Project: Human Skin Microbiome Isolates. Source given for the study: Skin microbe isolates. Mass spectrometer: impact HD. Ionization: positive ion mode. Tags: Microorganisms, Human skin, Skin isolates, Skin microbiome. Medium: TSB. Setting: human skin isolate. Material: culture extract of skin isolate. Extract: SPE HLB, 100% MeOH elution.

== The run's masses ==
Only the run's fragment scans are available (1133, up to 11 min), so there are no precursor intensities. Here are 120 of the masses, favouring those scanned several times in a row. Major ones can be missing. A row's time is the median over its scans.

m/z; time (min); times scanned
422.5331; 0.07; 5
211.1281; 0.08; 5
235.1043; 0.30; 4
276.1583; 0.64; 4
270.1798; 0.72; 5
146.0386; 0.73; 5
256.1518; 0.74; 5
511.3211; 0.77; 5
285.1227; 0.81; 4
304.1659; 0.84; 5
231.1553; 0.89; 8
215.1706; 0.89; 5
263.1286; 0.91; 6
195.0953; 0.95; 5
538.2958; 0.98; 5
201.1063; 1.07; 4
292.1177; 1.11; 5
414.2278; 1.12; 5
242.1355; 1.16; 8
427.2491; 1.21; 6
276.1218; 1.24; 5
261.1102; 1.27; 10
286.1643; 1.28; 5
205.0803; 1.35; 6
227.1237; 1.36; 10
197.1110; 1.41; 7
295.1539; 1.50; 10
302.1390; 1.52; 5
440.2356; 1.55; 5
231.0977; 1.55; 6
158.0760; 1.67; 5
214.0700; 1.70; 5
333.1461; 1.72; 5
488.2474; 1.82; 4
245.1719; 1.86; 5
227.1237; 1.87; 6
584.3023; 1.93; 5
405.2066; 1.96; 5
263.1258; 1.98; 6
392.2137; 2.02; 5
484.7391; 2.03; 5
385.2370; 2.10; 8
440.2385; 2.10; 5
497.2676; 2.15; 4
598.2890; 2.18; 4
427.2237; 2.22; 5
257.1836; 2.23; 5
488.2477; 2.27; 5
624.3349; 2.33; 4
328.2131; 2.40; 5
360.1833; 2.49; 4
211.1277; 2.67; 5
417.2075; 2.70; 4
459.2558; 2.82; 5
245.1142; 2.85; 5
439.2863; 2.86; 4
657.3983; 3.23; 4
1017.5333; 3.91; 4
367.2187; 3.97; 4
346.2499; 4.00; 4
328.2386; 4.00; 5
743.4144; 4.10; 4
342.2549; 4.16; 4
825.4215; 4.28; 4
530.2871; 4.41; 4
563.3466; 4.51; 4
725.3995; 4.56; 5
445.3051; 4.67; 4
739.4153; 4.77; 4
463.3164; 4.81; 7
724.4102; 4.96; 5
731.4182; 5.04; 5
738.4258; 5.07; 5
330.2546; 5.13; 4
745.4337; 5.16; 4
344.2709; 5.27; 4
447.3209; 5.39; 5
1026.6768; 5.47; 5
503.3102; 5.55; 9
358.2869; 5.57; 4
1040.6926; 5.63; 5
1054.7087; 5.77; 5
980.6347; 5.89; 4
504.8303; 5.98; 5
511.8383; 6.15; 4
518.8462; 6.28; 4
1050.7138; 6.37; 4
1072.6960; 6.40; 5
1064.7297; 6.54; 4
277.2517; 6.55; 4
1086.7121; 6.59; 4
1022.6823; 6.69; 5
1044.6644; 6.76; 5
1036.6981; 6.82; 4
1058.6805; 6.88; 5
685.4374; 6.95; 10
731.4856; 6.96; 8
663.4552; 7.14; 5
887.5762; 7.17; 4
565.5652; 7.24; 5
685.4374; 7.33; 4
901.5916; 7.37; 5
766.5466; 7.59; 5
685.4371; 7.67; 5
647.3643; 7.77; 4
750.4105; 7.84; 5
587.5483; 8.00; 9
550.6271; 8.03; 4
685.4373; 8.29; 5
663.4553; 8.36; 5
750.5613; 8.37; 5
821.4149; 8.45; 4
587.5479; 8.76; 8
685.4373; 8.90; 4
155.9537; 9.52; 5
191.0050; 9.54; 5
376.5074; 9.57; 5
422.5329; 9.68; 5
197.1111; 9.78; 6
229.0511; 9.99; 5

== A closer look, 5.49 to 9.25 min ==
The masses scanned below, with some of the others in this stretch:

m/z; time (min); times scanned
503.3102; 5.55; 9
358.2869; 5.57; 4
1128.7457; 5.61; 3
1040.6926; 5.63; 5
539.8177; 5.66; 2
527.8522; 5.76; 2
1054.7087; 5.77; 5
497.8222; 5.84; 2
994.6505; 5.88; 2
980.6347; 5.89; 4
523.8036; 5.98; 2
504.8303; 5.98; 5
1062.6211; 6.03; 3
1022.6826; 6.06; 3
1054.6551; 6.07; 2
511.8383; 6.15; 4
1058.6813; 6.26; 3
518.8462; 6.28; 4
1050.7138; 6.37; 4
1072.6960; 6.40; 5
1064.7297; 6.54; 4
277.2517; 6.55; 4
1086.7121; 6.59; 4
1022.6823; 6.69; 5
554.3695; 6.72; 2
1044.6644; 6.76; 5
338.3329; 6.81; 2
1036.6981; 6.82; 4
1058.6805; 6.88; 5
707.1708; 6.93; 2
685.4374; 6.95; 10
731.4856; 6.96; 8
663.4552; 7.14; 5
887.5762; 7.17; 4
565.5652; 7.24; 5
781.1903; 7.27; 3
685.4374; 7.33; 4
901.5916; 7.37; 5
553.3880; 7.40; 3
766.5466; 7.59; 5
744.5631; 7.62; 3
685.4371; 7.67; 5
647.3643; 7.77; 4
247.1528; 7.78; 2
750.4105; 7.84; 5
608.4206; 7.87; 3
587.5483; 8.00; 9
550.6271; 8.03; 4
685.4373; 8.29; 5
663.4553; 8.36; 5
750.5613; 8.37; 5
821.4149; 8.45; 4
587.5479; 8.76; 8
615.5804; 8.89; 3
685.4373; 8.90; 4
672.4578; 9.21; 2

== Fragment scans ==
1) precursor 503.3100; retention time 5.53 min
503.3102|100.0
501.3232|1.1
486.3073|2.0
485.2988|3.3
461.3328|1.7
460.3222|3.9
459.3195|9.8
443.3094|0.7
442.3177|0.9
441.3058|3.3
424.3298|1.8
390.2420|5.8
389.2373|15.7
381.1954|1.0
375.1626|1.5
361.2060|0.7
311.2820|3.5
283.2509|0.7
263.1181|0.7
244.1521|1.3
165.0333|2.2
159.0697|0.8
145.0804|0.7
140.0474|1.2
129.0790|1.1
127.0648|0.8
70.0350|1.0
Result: Losses from the precursor: H2O to 485.2988, CO2 to 459.3195. No confident formula. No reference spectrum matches.

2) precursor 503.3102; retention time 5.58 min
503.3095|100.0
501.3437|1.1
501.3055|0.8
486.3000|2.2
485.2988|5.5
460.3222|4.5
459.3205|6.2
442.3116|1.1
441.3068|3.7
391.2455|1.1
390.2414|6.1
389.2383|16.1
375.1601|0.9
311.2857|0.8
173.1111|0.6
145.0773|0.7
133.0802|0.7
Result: Best ion formula, uncertain: C26H44N2NaO6+.

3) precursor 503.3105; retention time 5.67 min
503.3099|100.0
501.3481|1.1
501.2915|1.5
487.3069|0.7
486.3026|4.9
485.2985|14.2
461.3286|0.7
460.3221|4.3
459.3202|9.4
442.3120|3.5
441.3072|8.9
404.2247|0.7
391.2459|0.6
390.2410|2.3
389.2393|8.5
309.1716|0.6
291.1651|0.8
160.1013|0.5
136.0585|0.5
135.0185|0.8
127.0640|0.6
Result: Best ion formula, uncertain: C26H44N2NaO6+.

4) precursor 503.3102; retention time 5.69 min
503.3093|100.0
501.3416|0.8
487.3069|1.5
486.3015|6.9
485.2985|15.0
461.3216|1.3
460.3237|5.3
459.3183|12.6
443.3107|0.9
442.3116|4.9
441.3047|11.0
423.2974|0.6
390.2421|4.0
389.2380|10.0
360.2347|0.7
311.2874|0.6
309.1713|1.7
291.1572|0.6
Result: Best ion formula, uncertain: C26H44N2NaO6+.

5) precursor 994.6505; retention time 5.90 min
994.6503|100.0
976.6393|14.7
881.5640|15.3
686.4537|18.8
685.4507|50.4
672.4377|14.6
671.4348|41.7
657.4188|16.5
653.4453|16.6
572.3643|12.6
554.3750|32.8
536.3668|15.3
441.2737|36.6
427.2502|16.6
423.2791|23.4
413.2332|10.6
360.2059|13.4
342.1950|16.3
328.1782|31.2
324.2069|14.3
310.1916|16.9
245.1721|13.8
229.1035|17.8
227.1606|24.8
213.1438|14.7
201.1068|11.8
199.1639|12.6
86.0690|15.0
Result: Losses from the precursor: H2O to 976.6393. No confident formula. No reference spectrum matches.

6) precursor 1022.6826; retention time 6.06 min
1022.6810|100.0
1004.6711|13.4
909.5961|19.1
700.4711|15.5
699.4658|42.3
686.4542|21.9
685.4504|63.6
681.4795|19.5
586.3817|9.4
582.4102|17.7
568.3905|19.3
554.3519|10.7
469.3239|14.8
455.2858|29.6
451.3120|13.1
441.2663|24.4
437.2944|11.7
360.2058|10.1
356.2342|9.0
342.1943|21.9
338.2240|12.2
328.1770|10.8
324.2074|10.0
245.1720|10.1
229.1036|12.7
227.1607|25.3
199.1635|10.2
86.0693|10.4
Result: Losses from the precursor: H2O to 1004.6711. No confident formula. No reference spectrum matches.

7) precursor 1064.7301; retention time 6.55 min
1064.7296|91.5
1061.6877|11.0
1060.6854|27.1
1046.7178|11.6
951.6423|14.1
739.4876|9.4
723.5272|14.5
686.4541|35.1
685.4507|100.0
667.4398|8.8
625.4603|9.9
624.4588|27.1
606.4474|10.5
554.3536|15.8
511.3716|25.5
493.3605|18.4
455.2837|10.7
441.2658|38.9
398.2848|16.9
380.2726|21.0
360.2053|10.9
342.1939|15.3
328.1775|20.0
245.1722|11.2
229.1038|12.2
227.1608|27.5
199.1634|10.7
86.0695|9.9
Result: Losses from the precursor: H2O to 1046.7178. No confident formula. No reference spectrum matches. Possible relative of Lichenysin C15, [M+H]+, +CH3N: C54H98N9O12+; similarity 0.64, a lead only.

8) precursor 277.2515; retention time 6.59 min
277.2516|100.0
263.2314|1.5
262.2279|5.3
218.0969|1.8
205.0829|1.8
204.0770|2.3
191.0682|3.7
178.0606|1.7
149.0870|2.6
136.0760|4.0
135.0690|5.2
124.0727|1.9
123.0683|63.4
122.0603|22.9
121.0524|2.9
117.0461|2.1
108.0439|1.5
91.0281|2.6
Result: No confident formula. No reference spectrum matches.

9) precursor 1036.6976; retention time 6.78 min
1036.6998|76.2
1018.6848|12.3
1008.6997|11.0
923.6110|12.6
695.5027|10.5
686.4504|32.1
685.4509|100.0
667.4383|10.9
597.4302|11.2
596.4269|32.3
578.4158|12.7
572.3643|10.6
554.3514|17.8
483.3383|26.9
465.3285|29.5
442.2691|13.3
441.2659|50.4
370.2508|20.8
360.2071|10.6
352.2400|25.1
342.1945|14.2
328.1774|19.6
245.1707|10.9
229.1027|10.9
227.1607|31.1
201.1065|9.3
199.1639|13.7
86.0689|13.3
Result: Losses from the precursor: H2O to 1018.6848, CO to 1008.6997. No confident formula. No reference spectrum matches.

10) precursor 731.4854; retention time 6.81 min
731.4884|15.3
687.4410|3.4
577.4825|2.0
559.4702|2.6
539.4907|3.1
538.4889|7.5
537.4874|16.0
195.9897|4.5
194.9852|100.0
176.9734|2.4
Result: Best ion formula, uncertain: C37H73NaO10P+.
Fragment ions:
- 537.4874 C34H65O4+
- 731.4884 precursor

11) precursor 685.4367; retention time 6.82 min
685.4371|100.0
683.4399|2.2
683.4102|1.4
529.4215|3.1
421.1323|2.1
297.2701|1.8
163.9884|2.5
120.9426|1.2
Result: Best ion formula, uncertain: C42H63NaO4P+. Another ion of the same compound would help confirm this.

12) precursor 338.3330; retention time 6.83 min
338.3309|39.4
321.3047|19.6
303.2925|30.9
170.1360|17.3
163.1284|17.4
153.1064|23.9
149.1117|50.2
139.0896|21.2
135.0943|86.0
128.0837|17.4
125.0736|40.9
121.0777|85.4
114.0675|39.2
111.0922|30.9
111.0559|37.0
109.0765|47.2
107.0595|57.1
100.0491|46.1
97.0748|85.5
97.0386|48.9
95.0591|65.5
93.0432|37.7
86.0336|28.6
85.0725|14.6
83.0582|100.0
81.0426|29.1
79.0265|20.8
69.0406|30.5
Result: Losses from the precursor: NH3 to 321.3047. By mass alone: 111.0922 C6H11N2+, 109.0765 C6H9N2+. No confident formula. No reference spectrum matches.

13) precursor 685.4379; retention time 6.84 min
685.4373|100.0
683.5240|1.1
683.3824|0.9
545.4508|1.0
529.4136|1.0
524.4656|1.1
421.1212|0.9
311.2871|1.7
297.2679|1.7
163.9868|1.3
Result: Composition C42H63NaO4P+; not identified further. Another ion of the same compound would help confirm this.

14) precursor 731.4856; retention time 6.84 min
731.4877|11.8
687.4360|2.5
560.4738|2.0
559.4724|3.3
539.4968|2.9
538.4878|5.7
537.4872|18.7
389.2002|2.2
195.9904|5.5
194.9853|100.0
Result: Best ion formula, uncertain: C37H73NaO10P+. Another ion of the same compound would help confirm this.

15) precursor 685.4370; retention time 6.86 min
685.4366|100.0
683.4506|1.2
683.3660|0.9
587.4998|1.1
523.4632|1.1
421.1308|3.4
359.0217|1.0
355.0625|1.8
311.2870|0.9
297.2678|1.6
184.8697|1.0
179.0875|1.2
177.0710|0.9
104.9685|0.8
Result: Composition C42H63NaO4P+; not identified further. Another ion of the same compound would help confirm this.

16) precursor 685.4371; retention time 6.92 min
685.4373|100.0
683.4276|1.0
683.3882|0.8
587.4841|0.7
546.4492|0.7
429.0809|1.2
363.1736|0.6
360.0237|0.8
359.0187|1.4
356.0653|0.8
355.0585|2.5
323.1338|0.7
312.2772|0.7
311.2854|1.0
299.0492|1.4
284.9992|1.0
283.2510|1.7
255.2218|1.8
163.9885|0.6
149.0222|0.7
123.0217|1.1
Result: Composition C42H63NaO4P+; not identified further. Another ion of the same compound would help confirm this.

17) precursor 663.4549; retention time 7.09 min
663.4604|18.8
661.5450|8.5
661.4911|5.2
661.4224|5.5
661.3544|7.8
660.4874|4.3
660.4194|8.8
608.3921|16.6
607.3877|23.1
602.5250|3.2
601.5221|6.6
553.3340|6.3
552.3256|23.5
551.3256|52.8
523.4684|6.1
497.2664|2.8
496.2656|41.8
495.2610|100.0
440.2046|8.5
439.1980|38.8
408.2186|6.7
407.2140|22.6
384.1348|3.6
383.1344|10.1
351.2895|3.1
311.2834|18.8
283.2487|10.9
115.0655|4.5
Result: Composition C42H64O4P+; not identified further. A better scan would help confirm this.

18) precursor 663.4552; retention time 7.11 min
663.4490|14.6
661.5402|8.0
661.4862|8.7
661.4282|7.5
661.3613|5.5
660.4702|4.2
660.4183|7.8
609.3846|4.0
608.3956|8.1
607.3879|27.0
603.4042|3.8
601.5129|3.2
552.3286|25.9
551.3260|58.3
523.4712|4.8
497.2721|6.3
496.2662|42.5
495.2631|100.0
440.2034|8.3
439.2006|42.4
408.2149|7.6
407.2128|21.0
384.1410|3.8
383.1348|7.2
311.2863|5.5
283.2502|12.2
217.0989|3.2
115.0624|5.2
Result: Composition C42H64O4P+; not identified further. A better scan would help confirm this.

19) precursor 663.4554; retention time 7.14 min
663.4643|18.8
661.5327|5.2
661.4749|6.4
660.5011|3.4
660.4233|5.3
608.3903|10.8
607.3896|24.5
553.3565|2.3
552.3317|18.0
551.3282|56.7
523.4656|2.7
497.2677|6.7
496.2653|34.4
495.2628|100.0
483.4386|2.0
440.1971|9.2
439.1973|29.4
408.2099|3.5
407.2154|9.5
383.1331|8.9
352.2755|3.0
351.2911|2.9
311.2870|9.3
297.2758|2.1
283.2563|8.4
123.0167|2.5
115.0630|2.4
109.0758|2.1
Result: Likely Tris(2,4-di-tert-butylphenyl)phosphate, CC(C)(C)c1ccc(OP(=O)(Oc2ccc(C(C)(C)C)cc2C(C)(C)C)Oc2ccc(C(C)(C)C)cc2C(C)(C)C)c(C(C)(C)C)c1 (C42H63O4P, [M+H]+).

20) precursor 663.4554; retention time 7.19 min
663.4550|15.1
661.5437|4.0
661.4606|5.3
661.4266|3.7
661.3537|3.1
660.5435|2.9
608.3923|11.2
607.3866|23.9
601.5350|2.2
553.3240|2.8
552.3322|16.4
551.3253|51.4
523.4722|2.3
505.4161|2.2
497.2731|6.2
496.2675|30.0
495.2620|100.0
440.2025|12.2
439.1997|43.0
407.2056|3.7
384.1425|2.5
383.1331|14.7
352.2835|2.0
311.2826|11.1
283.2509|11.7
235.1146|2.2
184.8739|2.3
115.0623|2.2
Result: Composition C42H64O4P+; not identified further. A better scan would help confirm this.

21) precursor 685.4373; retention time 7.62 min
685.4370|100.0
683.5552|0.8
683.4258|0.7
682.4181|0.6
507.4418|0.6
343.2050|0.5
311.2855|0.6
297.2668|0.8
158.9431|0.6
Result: Composition C42H63NaO4P+; not identified further. Another ion of the same compound would help confirm this.

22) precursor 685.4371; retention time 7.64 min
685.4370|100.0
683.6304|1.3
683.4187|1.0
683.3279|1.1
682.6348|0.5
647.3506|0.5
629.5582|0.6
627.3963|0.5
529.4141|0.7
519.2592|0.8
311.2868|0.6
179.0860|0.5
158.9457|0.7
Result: Composition C42H63NaO4P+; not identified further. Another ion of the same compound would help confirm this.

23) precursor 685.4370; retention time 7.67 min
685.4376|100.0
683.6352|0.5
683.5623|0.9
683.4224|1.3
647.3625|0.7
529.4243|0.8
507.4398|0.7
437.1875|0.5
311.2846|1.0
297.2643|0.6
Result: Composition C42H63NaO4P+; not identified further. Another ion of the same compound would help confirm this.

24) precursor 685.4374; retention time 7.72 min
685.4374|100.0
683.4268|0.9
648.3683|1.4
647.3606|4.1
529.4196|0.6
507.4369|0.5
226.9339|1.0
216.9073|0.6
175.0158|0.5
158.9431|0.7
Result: Best ion formula, uncertain: C42H63NaO4P+. Another ion of the same compound would help confirm this.

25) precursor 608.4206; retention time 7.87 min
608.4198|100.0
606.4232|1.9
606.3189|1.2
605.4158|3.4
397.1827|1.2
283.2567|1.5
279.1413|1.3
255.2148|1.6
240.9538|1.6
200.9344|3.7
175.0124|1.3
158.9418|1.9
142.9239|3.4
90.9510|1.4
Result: Best ion formula, uncertain: C31H64NO6P2+. A better scan would help confirm this.

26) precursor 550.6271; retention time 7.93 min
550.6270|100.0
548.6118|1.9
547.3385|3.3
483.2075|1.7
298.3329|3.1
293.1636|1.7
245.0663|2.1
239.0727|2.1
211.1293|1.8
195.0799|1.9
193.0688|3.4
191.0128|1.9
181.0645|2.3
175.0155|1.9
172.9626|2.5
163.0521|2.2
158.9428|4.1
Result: Reads as inorganic or metal-containing ion. A better scan would help confirm this.

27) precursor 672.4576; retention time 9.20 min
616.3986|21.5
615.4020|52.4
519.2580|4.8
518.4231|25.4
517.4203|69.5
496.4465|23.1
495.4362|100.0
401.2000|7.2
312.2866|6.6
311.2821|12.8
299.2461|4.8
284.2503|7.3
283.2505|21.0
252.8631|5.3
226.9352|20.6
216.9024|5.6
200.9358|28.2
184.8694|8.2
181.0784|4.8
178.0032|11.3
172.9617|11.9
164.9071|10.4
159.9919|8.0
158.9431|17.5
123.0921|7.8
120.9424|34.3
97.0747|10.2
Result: Best ion formula, uncertain: C34H68NNaO8P+.

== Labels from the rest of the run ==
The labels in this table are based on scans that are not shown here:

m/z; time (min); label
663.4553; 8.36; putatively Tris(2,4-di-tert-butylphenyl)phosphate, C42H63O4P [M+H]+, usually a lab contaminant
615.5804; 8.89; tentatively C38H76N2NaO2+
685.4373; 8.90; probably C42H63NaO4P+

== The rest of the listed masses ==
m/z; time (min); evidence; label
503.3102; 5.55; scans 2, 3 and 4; tentatively C26H44N2NaO6+
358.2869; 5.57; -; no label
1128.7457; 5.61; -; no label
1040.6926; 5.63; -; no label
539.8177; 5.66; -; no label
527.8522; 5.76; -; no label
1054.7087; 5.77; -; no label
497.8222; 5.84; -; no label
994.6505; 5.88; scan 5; no label
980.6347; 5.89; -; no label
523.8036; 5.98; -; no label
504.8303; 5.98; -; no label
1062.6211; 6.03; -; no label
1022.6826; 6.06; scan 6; no label
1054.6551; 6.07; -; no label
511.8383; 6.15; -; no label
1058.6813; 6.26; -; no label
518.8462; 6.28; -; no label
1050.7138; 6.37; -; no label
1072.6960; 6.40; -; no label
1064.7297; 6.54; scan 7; no label
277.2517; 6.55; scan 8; no label
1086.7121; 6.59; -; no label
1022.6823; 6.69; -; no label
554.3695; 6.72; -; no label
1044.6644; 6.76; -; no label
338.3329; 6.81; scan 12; no label
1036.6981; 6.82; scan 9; no label
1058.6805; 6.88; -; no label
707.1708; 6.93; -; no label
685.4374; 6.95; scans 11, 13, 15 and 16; tentatively C42H63NaO4P+
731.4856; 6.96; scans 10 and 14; tentatively C37H73NaO10P+
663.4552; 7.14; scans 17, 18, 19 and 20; likely Tris(2,4-di-tert-butylphenyl)phosphate, C42H63O4P [M+H]+, usually a lab contaminant
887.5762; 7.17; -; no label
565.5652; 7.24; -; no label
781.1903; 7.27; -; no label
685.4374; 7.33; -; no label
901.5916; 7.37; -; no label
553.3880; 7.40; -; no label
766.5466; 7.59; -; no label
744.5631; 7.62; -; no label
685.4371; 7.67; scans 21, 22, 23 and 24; probably C42H63NaO4P+
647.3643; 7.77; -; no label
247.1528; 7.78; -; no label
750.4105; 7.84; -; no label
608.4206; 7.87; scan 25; tentatively C31H64NO6P2+
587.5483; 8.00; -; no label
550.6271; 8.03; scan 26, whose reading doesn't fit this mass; no label
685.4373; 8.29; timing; probably [M+Na]+ of the molecule that gives 663.4553 (putatively Tris(2,4-di-tert-butylphenyl)phosphate), usually a lab contaminant
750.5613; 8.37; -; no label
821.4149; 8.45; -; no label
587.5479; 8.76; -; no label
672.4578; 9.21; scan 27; tentatively C34H68NNaO8P+

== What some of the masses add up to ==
- At 8.36 min, 2 masses probably come from one molecule, putatively Tris(2,4-di-tert-butylphenyl)phosphate (C42H63O4P), usually a lab contaminant: 663.4553 [M+H]+ and 685.4373 [M+Na]+.